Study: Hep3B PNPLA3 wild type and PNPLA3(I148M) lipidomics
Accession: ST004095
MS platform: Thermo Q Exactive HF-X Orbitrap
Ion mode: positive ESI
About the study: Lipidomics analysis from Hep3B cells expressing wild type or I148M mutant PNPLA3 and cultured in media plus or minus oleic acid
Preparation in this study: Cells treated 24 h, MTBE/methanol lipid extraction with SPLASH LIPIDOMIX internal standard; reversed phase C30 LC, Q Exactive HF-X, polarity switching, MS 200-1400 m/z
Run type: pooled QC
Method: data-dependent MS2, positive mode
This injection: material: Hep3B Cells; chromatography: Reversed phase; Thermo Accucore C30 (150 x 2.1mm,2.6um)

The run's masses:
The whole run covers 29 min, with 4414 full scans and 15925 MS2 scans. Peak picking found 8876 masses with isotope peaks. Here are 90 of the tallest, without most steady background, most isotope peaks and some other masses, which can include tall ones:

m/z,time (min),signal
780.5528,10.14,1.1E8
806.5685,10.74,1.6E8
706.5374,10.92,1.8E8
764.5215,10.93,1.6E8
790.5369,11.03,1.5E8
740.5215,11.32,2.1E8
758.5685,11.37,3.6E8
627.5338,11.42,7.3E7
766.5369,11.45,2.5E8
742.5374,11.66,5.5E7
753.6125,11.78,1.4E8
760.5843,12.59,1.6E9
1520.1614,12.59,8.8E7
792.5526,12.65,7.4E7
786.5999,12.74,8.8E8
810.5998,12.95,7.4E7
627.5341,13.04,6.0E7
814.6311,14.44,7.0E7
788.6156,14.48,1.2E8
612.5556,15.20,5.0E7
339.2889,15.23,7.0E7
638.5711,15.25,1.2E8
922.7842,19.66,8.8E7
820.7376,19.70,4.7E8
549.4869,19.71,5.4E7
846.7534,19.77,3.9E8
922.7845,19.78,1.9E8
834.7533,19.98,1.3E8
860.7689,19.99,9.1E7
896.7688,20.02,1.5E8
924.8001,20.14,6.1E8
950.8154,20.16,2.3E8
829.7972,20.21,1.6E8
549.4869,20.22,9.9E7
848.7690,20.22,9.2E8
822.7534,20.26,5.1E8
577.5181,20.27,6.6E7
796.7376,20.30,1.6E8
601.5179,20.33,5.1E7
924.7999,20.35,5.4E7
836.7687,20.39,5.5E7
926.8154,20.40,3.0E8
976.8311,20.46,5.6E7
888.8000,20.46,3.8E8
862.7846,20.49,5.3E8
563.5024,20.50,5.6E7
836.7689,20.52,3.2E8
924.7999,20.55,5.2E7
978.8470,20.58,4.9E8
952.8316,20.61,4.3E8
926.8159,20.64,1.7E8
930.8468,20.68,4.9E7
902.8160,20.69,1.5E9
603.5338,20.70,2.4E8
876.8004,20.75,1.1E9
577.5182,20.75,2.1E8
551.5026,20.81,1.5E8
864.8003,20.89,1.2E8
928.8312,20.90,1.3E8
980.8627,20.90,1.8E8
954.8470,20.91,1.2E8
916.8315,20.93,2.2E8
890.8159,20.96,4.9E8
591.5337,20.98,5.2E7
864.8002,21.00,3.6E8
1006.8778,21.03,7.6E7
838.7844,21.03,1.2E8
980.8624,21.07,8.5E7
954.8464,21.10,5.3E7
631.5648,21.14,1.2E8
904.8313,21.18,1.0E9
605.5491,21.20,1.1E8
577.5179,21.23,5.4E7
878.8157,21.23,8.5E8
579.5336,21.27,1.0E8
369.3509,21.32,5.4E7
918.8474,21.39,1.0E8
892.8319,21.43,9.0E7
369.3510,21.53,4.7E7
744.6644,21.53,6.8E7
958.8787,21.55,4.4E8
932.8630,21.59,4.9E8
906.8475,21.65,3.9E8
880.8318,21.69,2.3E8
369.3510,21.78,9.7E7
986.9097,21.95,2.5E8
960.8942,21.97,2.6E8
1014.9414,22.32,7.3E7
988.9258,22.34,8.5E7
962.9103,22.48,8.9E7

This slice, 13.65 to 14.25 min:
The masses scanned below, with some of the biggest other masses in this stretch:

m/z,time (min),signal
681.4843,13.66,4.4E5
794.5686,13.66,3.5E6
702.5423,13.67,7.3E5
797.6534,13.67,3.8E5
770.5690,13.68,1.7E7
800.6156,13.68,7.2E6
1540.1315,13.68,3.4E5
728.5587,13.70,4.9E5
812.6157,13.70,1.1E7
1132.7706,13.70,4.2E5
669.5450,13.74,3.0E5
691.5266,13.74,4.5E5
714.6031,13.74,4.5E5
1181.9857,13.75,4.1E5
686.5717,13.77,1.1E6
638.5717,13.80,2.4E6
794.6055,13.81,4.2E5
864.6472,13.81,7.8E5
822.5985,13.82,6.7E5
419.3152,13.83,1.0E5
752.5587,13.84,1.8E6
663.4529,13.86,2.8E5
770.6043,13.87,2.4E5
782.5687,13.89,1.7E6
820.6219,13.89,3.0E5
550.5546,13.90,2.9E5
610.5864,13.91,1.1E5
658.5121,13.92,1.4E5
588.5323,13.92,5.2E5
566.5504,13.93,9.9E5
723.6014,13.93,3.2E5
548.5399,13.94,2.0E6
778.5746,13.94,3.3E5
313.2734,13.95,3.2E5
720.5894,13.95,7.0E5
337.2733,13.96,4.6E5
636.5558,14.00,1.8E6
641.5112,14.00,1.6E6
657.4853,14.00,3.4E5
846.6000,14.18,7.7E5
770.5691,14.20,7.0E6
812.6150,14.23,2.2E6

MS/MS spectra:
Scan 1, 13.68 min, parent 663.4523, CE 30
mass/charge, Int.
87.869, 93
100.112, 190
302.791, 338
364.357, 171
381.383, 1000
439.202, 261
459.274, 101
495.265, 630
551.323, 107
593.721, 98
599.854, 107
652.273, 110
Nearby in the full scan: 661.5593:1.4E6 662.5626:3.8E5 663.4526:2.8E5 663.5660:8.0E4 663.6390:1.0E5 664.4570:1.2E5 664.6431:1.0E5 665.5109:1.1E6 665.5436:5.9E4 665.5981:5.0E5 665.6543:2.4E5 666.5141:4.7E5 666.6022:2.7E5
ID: C42H64O4P+; most likely C42H63O4P as [M+H]+. No structure assigned.

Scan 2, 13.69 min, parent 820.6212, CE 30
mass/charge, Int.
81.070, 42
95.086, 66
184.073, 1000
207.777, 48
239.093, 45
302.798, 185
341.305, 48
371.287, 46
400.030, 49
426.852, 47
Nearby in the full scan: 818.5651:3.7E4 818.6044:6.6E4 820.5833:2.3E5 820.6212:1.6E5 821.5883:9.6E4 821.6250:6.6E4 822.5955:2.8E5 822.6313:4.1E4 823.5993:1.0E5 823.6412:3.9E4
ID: C48H87NO7P+; most likely C48H86NO7P as [M+H]+. No structure assigned. The spectrum may be mixed.
Assigned peaks:
  m/z 81.070 C6H9+
  m/z 95.086 C7H11+
  m/z 184.073 C5H15NO4P+
  m/z 341.305 C21H41O3+

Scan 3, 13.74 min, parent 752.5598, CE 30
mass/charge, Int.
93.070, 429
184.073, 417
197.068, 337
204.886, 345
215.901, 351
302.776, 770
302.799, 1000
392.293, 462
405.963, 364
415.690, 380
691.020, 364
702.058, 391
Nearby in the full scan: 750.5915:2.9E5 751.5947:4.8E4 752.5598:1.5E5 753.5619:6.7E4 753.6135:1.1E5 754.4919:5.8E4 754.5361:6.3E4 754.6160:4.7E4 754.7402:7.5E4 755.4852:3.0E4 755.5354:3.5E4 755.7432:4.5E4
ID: Best ion formula, uncertain: C43H79NO7P+. A better scan would help confirm this. Some main peaks are unassigned, so the spectrum may be mixed.

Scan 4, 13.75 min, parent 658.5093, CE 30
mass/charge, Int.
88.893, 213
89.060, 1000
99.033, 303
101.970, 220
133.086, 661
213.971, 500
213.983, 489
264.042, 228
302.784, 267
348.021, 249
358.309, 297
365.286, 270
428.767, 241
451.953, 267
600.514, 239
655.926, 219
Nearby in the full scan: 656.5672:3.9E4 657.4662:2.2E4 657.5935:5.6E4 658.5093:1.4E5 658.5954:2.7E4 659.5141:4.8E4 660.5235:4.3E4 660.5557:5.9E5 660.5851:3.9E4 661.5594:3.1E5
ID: No confident formula. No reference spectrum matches.

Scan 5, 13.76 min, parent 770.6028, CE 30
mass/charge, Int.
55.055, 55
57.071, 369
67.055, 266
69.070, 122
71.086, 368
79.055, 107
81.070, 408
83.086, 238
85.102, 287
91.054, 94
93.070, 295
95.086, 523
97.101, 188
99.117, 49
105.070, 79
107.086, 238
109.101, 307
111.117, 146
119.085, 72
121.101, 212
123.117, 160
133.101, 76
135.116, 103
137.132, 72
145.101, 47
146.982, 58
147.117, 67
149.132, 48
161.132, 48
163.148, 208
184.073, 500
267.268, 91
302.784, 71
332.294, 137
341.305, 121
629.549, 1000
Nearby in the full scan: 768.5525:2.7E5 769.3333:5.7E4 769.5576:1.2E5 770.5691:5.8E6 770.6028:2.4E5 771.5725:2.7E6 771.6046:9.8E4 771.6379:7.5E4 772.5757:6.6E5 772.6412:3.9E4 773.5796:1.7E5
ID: No confident formula. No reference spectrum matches. The spectrum may be mixed.

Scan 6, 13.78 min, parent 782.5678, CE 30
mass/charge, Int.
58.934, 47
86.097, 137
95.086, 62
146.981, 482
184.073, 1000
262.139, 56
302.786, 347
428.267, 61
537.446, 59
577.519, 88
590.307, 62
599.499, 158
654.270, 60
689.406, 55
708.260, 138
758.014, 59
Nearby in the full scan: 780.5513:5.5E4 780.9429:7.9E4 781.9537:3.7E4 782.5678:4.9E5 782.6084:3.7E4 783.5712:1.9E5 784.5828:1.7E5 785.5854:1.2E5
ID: Best ion formula, uncertain: C42H82NNaO8P+. Class: Glycerophospholipids.
Assigned peaks:
  m/z 86.097 C5H12N+
  m/z 95.086 C7H11+
  m/z 146.981 C2H5NaO4P+

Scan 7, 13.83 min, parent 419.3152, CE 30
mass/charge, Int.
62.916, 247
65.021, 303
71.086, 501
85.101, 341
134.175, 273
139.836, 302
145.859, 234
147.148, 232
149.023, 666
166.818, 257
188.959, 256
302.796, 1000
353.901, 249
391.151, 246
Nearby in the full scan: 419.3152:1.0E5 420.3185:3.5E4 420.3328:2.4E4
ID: Best ion formula, uncertain: C26H43O4+. The call may need more than this one scan. Some main peaks are unassigned, so the spectrum may be mixed.

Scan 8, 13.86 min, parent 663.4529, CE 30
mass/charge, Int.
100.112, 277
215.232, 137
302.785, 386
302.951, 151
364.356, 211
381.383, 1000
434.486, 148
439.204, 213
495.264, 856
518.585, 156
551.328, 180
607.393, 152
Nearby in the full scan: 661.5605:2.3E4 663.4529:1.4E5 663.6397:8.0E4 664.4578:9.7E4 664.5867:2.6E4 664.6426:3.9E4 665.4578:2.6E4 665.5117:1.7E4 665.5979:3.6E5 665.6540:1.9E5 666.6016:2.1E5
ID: C42H64O4P+; most likely C42H63O4P as [M+H]+. No structure assigned.

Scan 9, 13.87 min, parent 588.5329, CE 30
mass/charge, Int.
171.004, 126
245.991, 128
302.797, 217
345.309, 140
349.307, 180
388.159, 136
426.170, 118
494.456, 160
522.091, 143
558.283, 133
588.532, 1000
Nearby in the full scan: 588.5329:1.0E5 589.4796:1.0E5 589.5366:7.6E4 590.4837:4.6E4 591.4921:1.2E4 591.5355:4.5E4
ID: Best ion formula, uncertain: C36H71NNaO3+. This ion alone may not settle the call.

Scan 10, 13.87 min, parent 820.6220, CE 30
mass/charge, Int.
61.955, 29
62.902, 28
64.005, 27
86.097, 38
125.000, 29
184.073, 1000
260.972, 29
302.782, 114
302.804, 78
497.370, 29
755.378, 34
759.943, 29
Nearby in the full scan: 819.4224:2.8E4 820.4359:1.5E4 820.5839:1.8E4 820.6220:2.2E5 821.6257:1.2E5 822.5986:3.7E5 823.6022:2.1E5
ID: Level 3: PC O-40:6 | C48H86NO7P | [M+H]+. Only the total of carbons and double bonds is known.
Assigned peaks:
  m/z 184.073 C5H15NO4P+

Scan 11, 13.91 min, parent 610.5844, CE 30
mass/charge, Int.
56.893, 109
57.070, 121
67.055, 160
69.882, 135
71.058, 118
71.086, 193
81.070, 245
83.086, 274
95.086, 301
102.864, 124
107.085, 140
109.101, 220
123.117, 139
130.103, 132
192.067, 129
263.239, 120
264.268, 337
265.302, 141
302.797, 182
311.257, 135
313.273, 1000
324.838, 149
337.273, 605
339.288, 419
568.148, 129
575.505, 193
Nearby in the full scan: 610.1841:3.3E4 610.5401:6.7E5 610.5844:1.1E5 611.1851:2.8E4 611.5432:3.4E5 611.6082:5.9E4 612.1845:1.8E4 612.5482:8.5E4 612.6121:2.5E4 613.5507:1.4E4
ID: No confident formula. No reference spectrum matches. The spectrum may be mixed.

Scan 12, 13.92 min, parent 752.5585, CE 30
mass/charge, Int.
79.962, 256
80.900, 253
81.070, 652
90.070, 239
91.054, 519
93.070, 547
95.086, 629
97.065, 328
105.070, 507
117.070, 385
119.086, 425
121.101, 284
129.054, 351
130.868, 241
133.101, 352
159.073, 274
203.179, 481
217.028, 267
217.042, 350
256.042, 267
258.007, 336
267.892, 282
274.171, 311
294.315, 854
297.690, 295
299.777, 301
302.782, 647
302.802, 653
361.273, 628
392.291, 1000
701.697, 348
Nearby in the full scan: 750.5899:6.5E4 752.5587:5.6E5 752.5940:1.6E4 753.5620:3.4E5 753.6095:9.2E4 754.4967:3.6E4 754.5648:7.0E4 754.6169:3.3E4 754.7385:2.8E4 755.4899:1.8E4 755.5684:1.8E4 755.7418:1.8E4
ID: Best ion formula, uncertain: C43H79NO7P+.

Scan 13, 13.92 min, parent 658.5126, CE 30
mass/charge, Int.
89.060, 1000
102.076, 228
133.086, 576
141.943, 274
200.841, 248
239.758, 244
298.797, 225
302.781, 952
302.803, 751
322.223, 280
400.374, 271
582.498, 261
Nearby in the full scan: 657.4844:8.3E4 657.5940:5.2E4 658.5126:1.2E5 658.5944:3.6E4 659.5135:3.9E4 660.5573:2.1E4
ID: No confident formula. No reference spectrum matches.

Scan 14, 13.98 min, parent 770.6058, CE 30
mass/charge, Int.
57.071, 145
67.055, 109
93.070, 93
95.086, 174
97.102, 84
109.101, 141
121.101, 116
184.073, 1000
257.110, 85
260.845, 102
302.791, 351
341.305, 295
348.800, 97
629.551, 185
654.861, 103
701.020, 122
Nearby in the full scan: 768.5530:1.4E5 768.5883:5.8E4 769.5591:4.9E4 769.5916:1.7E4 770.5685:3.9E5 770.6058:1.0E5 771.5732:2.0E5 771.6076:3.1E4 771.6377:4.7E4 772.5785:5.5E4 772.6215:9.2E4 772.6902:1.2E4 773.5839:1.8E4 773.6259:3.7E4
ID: No confident formula. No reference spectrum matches. The spectrum may be mixed.

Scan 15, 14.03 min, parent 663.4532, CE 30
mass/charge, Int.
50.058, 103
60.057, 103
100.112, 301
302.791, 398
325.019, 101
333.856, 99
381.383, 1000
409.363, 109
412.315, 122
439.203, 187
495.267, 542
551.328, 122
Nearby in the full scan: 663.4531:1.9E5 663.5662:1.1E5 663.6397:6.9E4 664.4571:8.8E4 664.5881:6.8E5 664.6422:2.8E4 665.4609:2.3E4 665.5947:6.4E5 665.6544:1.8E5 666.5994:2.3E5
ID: C42H64O4P+; most likely C42H63O4P as [M+H]+. No structure assigned.

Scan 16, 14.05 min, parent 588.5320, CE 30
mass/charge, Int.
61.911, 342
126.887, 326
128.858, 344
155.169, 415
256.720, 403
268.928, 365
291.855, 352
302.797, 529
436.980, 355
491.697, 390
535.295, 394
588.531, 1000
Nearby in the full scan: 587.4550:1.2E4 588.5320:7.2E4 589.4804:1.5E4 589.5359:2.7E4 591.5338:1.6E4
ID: Reads as inorganic or metal-containing ion.

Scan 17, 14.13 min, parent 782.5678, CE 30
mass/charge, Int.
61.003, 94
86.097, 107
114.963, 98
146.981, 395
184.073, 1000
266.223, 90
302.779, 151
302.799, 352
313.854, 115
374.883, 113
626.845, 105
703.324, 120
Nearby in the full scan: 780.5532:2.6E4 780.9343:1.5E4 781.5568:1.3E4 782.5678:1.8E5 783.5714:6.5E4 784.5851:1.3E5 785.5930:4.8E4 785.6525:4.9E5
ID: The ion is C42H82NNaO8P+. Class: Glycerophospholipids. This ion alone may not settle the call.
Assigned peaks:
  m/z 86.097 C5H12N+
  m/z 146.981 C2H5NaO4P+

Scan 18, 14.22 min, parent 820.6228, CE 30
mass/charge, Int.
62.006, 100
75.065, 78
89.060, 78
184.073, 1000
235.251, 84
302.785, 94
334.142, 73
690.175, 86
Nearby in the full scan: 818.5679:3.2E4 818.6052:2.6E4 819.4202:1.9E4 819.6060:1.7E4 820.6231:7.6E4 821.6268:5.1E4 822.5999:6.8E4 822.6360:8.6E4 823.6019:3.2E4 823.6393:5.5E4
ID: Lipid: PC O-40:6 (C48H86NO7P, [M+H]+). Only the total of carbons and double bonds is known.
Assigned peaks:
  m/z 184.073 C5H15NO4P+
  m/z 334.142 C14H25NO6P+

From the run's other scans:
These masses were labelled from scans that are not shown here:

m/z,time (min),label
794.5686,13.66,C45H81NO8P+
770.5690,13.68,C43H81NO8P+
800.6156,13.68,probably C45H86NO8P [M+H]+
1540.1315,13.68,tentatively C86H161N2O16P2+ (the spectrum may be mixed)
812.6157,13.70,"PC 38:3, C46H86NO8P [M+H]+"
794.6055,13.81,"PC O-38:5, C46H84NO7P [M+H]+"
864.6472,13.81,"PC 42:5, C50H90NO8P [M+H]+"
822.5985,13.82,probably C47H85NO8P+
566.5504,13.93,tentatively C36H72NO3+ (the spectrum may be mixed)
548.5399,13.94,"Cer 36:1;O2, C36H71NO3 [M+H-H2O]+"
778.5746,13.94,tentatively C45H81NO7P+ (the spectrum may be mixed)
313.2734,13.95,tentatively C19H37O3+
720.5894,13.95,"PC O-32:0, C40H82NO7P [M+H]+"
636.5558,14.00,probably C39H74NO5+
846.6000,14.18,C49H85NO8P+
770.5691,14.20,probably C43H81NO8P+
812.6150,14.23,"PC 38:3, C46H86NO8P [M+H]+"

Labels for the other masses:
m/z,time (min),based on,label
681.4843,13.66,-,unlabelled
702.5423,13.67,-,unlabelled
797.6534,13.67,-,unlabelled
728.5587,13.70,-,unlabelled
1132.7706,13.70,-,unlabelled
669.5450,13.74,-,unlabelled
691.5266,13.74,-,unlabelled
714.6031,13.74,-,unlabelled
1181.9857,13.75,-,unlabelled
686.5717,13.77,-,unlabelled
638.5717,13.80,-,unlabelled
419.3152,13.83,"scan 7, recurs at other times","tentatively C26H43O4+ (the spectrum may be mixed) (perhaps background, or a peak's tail)"
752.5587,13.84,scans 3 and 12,tentatively C43H79NO7P+ (the spectrum may be mixed)
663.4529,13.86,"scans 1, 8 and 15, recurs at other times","probably C42H63O4P [M+H]+ (perhaps background, or a peak's tail)"
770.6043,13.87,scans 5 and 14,unlabelled
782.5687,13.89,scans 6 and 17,tentatively C42H82NNaO8P+
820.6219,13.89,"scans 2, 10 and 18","PC O-40:6, C48H86NO7P [M+H]+"
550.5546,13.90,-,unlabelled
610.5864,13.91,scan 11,unlabelled
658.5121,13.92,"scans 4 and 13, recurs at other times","unlabelled (perhaps background, or a peak's tail)"
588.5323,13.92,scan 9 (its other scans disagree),tentatively C36H71NNaO3+
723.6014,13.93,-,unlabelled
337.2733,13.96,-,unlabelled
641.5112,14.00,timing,probably [M+Na]+ of the molecule that gives 636.5558 (C39H70O5)
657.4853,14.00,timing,probably [M+K]+ of the molecule that gives 636.5558 (C39H70O5)

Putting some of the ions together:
- At 14.00 min, 3 masses probably come from one molecule, C39H70O5: 636.5558 [M+NH4]+, 641.5112 [M+Na]+ and 657.4853 [M+K]+.